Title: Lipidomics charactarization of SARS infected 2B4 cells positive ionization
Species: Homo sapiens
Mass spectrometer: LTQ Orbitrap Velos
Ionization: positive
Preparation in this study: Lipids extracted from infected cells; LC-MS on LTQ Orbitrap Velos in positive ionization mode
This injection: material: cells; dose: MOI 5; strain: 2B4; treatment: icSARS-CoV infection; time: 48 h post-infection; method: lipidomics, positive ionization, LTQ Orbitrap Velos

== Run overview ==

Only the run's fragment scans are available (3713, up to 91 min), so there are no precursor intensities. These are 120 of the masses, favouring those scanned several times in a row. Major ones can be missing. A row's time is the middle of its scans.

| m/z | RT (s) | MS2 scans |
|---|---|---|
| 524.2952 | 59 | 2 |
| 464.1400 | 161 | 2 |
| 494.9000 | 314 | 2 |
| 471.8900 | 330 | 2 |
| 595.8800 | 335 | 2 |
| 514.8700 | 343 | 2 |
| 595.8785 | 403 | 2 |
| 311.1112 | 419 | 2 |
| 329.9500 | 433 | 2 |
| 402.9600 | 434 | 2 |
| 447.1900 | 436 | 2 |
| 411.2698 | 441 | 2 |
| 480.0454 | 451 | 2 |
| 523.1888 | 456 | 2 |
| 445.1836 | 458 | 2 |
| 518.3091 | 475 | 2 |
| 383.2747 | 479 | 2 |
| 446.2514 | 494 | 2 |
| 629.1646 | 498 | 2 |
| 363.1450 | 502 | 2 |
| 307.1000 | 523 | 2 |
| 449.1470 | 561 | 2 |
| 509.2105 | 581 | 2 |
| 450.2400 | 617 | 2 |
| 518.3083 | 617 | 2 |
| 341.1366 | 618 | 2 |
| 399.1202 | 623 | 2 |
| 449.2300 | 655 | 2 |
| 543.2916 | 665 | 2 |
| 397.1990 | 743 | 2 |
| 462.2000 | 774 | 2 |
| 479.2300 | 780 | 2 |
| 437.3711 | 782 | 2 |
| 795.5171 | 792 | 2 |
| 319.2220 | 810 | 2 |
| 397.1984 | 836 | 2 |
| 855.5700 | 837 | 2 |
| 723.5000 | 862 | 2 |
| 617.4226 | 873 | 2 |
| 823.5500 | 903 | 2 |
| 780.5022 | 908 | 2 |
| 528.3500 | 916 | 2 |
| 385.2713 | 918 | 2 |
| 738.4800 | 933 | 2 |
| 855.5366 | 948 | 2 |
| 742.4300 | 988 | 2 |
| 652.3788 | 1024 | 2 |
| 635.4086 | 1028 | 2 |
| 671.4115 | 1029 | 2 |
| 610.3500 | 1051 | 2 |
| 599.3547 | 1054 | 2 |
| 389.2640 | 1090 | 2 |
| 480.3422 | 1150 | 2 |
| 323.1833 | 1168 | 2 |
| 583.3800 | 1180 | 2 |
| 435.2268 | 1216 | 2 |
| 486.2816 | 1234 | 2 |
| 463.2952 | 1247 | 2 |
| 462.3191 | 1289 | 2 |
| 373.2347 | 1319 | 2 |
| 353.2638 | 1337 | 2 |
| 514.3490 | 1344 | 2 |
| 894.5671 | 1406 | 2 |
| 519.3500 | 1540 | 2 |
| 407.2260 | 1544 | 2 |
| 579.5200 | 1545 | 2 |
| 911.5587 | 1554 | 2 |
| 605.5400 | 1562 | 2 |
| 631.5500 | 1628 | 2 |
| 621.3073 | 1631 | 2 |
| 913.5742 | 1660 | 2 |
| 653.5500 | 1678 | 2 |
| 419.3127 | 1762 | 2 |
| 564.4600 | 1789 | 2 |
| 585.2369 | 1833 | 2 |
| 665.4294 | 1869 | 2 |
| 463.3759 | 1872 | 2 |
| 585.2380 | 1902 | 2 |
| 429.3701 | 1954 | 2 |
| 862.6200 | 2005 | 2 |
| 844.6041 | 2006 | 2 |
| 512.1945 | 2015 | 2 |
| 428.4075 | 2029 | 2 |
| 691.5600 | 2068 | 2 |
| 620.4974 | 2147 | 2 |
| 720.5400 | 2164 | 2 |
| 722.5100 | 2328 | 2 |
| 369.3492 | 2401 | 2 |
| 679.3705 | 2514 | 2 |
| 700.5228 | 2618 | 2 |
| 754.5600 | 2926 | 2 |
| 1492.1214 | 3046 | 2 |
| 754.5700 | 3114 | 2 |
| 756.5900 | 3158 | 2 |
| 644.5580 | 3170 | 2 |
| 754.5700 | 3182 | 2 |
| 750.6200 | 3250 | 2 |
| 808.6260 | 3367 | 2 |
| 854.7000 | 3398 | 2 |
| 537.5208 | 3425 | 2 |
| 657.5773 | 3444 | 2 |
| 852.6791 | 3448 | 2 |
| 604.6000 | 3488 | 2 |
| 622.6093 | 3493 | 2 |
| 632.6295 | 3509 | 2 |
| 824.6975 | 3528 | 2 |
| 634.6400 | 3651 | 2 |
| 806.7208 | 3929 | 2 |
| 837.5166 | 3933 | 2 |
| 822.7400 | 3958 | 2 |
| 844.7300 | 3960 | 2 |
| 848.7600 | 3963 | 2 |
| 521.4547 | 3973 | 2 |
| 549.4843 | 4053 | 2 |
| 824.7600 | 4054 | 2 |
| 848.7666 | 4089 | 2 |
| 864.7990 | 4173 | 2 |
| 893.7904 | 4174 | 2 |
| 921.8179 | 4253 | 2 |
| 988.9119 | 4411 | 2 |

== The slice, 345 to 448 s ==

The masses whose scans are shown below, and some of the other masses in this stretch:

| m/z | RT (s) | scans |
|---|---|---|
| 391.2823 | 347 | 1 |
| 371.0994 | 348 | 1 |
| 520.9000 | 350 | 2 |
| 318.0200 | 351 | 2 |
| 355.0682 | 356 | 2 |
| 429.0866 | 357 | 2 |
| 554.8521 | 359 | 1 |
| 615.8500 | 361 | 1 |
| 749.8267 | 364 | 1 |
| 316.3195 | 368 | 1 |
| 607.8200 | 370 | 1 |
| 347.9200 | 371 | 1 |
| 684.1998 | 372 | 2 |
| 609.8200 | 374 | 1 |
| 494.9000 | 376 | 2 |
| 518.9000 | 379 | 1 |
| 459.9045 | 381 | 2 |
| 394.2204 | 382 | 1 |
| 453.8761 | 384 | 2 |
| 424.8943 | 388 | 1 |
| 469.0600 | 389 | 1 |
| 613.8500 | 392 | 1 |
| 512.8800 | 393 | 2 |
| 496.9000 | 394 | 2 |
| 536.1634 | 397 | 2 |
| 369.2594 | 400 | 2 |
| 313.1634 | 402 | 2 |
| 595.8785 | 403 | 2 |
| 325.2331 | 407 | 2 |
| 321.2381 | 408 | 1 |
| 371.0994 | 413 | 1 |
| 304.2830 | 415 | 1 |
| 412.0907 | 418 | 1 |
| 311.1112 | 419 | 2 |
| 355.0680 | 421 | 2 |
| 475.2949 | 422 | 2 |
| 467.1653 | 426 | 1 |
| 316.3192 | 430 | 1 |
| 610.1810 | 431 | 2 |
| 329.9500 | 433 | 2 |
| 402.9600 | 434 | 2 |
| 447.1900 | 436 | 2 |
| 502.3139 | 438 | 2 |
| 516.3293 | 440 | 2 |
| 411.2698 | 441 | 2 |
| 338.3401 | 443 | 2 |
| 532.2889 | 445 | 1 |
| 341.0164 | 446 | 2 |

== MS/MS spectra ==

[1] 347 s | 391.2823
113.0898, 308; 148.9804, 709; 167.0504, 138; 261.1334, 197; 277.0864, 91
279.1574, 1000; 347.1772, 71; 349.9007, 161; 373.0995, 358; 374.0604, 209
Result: Ion formula probably C24H39O4+. Some main peaks are unassigned, so the spectrum may be mixed.

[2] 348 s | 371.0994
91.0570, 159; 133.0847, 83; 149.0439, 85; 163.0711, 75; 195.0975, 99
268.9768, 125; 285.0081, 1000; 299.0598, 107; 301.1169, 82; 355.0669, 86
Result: Likely siloxane background ion. This scan alone may not settle the call.

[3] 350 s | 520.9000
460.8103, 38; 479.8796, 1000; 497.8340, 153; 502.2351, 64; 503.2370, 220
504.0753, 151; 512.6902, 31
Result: Likely inorganic or metal-containing ion. This scan alone may not settle the call.

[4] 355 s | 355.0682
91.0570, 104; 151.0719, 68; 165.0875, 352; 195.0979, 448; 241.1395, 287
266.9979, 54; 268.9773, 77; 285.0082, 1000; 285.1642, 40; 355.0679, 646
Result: Likely siloxane background ion.

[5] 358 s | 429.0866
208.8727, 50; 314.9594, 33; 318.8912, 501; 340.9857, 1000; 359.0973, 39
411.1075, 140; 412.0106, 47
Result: Likely siloxane background ion. This scan alone may not settle the call.

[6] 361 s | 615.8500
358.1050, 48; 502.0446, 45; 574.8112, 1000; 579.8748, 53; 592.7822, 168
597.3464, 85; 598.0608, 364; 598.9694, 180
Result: Likely inorganic or metal-containing ion. This scan alone may not settle the call.

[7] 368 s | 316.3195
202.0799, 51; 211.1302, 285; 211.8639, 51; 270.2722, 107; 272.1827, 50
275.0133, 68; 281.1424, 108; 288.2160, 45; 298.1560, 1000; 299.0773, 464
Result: Ion formula probably C19H42NO2+. Some main peaks are unassigned, so the spectrum may be mixed.

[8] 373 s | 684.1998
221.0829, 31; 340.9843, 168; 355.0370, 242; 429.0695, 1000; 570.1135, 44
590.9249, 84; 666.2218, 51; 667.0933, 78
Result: Likely siloxane background ion. This scan alone may not settle the call.

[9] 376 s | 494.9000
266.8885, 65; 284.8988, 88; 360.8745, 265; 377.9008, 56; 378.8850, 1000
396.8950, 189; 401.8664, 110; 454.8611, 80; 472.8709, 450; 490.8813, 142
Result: Likely inorganic or metal-containing ion.

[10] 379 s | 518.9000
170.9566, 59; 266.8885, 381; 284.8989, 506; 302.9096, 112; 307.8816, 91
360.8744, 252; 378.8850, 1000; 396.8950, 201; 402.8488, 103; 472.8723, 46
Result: Likely inorganic or metal-containing ion.

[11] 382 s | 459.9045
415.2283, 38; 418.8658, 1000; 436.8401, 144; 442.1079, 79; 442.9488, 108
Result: Likely inorganic or metal-containing ion. This scan alone may not settle the call.

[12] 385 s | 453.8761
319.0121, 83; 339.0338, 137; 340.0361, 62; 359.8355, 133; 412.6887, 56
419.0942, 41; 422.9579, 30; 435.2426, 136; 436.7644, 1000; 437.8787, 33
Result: Likely inorganic or metal-containing ion. This scan alone may not settle the call.

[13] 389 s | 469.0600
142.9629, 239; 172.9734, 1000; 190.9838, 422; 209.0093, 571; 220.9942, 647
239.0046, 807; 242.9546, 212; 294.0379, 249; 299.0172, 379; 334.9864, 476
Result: Likely metal adduct ion.

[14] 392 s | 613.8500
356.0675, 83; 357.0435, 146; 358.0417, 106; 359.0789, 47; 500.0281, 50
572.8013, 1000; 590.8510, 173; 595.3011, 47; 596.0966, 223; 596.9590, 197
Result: Likely inorganic or metal-containing ion. This scan alone may not settle the call.

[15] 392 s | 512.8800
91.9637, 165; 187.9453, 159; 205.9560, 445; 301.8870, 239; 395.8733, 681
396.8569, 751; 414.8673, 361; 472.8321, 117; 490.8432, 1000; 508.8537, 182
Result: Likely inorganic or metal-containing ion.

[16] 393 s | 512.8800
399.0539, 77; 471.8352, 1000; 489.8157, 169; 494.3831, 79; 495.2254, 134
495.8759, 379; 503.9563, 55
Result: Likely inorganic or metal-containing ion. This scan alone may not settle the call.

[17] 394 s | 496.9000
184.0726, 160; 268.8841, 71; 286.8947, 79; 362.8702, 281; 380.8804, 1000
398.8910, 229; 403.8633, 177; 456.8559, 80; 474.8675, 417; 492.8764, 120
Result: Likely inorganic or metal-containing ion.

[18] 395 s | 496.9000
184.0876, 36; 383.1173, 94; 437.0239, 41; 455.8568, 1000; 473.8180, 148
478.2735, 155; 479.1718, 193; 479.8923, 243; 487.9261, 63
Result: Likely inorganic or metal-containing ion. This scan alone may not settle the call.

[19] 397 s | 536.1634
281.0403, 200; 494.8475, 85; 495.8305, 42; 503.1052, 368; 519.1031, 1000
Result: Likely siloxane background ion. This scan alone may not settle the call.

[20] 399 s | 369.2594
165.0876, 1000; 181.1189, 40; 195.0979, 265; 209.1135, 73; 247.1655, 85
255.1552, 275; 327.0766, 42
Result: Candidate ion formulas, none certain: C19H38NaO5+, score 0.15. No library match.

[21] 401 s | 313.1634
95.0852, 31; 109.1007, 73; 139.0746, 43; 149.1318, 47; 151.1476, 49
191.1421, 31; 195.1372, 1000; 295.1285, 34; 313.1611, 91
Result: Ion formula probably C16H25O6+.
Peak assignments:
313.1611 = precursor
195.1372 = C12H19O2+
151.1476 = C11H19+
149.1318 = C11H17+
139.0746 = C8H11O2+
109.1007 = C8H13+

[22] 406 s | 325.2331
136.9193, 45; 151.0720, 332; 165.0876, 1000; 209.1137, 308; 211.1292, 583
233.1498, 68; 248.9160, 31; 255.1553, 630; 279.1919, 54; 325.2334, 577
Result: Candidate ion formulas, none certain: C17H34NaO4+, score 0.19. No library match.

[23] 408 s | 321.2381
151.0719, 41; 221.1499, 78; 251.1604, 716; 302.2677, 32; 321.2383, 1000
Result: Ion formula probably C18H34NaO3+. This scan alone may not settle the call.
Peak assignments:
321.2383 = precursor
251.1604 = C13H24NaO3+
221.1499 = C12H22NaO2+
151.0719 = C7H12NaO2+

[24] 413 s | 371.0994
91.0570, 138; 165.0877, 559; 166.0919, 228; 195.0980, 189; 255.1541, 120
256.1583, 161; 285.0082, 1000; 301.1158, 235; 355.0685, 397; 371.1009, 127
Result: Formula: undetermined. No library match.

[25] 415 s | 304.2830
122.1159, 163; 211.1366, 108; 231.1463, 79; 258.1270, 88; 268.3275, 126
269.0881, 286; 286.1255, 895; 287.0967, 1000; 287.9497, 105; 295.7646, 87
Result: Composition C17H38NO3+; not identified further. This scan alone may not settle the call. Some main peaks are unassigned, so the spectrum may be mixed.

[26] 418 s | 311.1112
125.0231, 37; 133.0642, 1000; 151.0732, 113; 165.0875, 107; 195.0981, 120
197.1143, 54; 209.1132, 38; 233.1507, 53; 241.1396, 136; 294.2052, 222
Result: Ion formula probably C16H15N4O3+. This scan alone may not settle the call.
Peak assignments:
151.0732 = C7H9N3O+•
133.0642 = C9H9O+

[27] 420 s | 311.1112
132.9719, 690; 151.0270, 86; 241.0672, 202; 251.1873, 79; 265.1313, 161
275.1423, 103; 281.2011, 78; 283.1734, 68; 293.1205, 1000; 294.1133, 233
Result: Ion formula probably C16H15N4O3+. This scan alone may not settle the call. Some main peaks are unassigned, so the spectrum may be mixed.

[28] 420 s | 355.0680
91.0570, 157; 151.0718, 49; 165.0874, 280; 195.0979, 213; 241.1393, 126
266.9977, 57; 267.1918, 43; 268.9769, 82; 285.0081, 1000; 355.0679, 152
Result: Likely siloxane background ion.

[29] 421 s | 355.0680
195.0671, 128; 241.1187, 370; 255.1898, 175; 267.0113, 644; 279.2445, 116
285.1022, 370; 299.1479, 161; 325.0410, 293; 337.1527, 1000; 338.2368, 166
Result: Likely siloxane background ion. This scan alone may not settle the call.

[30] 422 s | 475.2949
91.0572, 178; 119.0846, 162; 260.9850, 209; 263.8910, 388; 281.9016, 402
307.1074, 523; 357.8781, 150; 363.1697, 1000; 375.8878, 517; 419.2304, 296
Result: Ion C28H44O4P+, likely [M+H]+ of C28H43O4P; structure open.

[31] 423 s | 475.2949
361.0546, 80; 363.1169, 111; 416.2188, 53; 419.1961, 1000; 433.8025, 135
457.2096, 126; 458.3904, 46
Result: Ion formula probably C28H44O4P+. This scan alone may not settle the call. Some main peaks are unassigned, so the spectrum may be mixed.

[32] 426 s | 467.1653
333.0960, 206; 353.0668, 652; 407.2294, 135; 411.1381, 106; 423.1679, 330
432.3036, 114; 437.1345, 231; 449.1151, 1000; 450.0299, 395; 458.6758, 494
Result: Ion formula probably C24H28NaO8+. Some main peaks are unassigned, so the spectrum may be mixed.

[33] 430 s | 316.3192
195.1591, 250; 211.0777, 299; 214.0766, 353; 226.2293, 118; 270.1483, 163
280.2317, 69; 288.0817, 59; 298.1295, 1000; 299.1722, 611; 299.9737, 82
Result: Ion formula probably C19H42NO2+. Some main peaks are unassigned, so the spectrum may be mixed.

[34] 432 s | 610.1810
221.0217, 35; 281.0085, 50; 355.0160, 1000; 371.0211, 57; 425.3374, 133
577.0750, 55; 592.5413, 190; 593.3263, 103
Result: Likely siloxane background ion. This scan alone may not settle the call.

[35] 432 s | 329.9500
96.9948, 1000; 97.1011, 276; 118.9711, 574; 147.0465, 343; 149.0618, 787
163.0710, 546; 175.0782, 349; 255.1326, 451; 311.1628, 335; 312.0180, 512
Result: Small ions: 97.1011 C7H13+. Formula: undetermined. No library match.

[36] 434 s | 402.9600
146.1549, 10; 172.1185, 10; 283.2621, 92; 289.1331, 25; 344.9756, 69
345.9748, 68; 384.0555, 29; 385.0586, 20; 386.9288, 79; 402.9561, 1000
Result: Likely inorganic or metal-containing ion. This scan alone may not settle the call.

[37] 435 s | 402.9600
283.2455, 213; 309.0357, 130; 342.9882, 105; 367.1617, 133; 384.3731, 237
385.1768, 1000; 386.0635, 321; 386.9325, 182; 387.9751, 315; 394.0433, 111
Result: Likely inorganic or metal-containing ion. This scan alone may not settle the call.

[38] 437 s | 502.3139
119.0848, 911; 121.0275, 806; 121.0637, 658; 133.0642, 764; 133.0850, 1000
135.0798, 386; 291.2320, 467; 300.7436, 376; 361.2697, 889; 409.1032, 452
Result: Ion formula probably C29H44NO6+.

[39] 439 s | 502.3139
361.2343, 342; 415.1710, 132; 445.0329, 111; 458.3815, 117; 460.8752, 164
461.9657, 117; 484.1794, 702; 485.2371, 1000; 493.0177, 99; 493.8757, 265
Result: Ion formula probably C29H44NO6+. This scan alone may not settle the call. Some main peaks are unassigned, so the spectrum may be mixed.

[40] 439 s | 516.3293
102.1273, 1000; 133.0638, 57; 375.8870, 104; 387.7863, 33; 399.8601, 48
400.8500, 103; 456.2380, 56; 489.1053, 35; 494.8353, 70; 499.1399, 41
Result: Small ions: 102.1273 C6H16N+. Candidate ion formulas, none certain: C30H46NO6+, score 0.12. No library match.

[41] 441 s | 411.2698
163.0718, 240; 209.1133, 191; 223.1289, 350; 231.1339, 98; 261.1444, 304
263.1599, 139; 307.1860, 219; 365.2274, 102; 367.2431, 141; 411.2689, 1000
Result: Losses from the precursor: C2H6O to 365.2274. Candidate ion formulas, none certain: C21H40NaO6+, score 0.08. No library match.

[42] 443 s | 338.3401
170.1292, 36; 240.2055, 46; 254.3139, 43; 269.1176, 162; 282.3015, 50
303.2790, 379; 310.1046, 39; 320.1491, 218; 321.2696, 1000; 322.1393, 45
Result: Composition C22H44NO+; not identified further. This scan alone may not settle the call. Some main peaks are unassigned, so the spectrum may be mixed.

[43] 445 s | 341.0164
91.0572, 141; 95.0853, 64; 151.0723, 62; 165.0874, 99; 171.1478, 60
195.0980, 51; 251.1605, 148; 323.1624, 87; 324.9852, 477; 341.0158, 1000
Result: Small ions: 95.0853 C7H11+. Formula: undetermined. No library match.

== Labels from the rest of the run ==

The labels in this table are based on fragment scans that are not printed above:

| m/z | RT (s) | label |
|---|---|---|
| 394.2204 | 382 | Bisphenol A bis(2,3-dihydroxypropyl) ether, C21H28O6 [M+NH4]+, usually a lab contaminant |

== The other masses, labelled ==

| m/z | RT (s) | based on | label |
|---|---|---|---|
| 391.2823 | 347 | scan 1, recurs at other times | tentatively C24H39O4+ (the spectrum may be mixed) (perhaps background, or a peak's tail) |
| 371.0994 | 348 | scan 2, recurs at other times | probably a siloxane background ion (perhaps background, or a peak's tail) |
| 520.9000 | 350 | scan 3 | probably an inorganic or metal-containing ion |
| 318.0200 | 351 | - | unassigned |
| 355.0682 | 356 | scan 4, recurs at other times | probably a siloxane background ion (perhaps background, or a peak's tail) |
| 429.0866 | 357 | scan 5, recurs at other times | probably a siloxane background ion (perhaps background, or a peak's tail) |
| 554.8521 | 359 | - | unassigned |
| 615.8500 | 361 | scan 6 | probably an inorganic or metal-containing ion |
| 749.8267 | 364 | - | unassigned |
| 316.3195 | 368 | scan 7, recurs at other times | tentatively C19H42NO2+ (the spectrum may be mixed) (perhaps background, or a peak's tail) |
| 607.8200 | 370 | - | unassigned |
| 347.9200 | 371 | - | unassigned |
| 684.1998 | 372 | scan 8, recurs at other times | probably a siloxane background ion (perhaps background, or a peak's tail) |
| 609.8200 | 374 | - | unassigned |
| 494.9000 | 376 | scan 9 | probably an inorganic or metal-containing ion |
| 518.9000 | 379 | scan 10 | probably an inorganic or metal-containing ion |
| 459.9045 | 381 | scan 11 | probably an inorganic or metal-containing ion |
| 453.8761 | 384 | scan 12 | probably an inorganic or metal-containing ion |
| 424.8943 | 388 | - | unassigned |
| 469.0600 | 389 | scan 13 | probably a metal adduct ion |
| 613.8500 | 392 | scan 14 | probably an inorganic or metal-containing ion |
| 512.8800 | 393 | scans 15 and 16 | probably an inorganic or metal-containing ion |
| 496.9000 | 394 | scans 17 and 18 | probably an inorganic or metal-containing ion |
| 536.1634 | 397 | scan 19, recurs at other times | probably a siloxane background ion (perhaps background, or a peak's tail) |
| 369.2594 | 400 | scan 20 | unassigned |
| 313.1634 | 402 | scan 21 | tentatively C16H25O6+ |
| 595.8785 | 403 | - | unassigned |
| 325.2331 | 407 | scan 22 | unassigned |
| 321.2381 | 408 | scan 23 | tentatively C18H34NaO3+ |
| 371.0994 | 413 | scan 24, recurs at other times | unassigned (perhaps background, or a peak's tail) |
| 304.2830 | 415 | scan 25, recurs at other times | probably C17H38NO3+ (the spectrum may be mixed) (perhaps background, or a peak's tail) |
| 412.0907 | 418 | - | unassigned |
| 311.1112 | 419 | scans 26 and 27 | tentatively C16H15N4O3+ |
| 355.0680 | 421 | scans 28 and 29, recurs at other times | probably a siloxane background ion (perhaps background, or a peak's tail) |
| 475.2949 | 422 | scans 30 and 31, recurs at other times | probably C28H43O4P [M+H]+ (perhaps background, or a peak's tail) |
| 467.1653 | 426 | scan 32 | tentatively C24H28NaO8+ (the spectrum may be mixed) |
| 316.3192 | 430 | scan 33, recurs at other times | tentatively C19H42NO2+ (the spectrum may be mixed) (perhaps background, or a peak's tail) |
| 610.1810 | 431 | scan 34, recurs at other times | probably a siloxane background ion (perhaps background, or a peak's tail) |
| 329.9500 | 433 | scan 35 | unassigned |
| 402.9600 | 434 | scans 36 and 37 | probably an inorganic or metal-containing ion |
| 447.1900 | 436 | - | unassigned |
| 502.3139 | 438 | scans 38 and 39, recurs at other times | tentatively C29H44NO6+ (perhaps background, or a peak's tail) |
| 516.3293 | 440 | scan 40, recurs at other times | unassigned (perhaps background, or a peak's tail) |
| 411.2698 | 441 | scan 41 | unassigned |
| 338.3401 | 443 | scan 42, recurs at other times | probably C22H44NO+ (the spectrum may be mixed) (perhaps background, or a peak's tail) |
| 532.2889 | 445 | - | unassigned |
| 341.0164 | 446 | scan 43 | unassigned |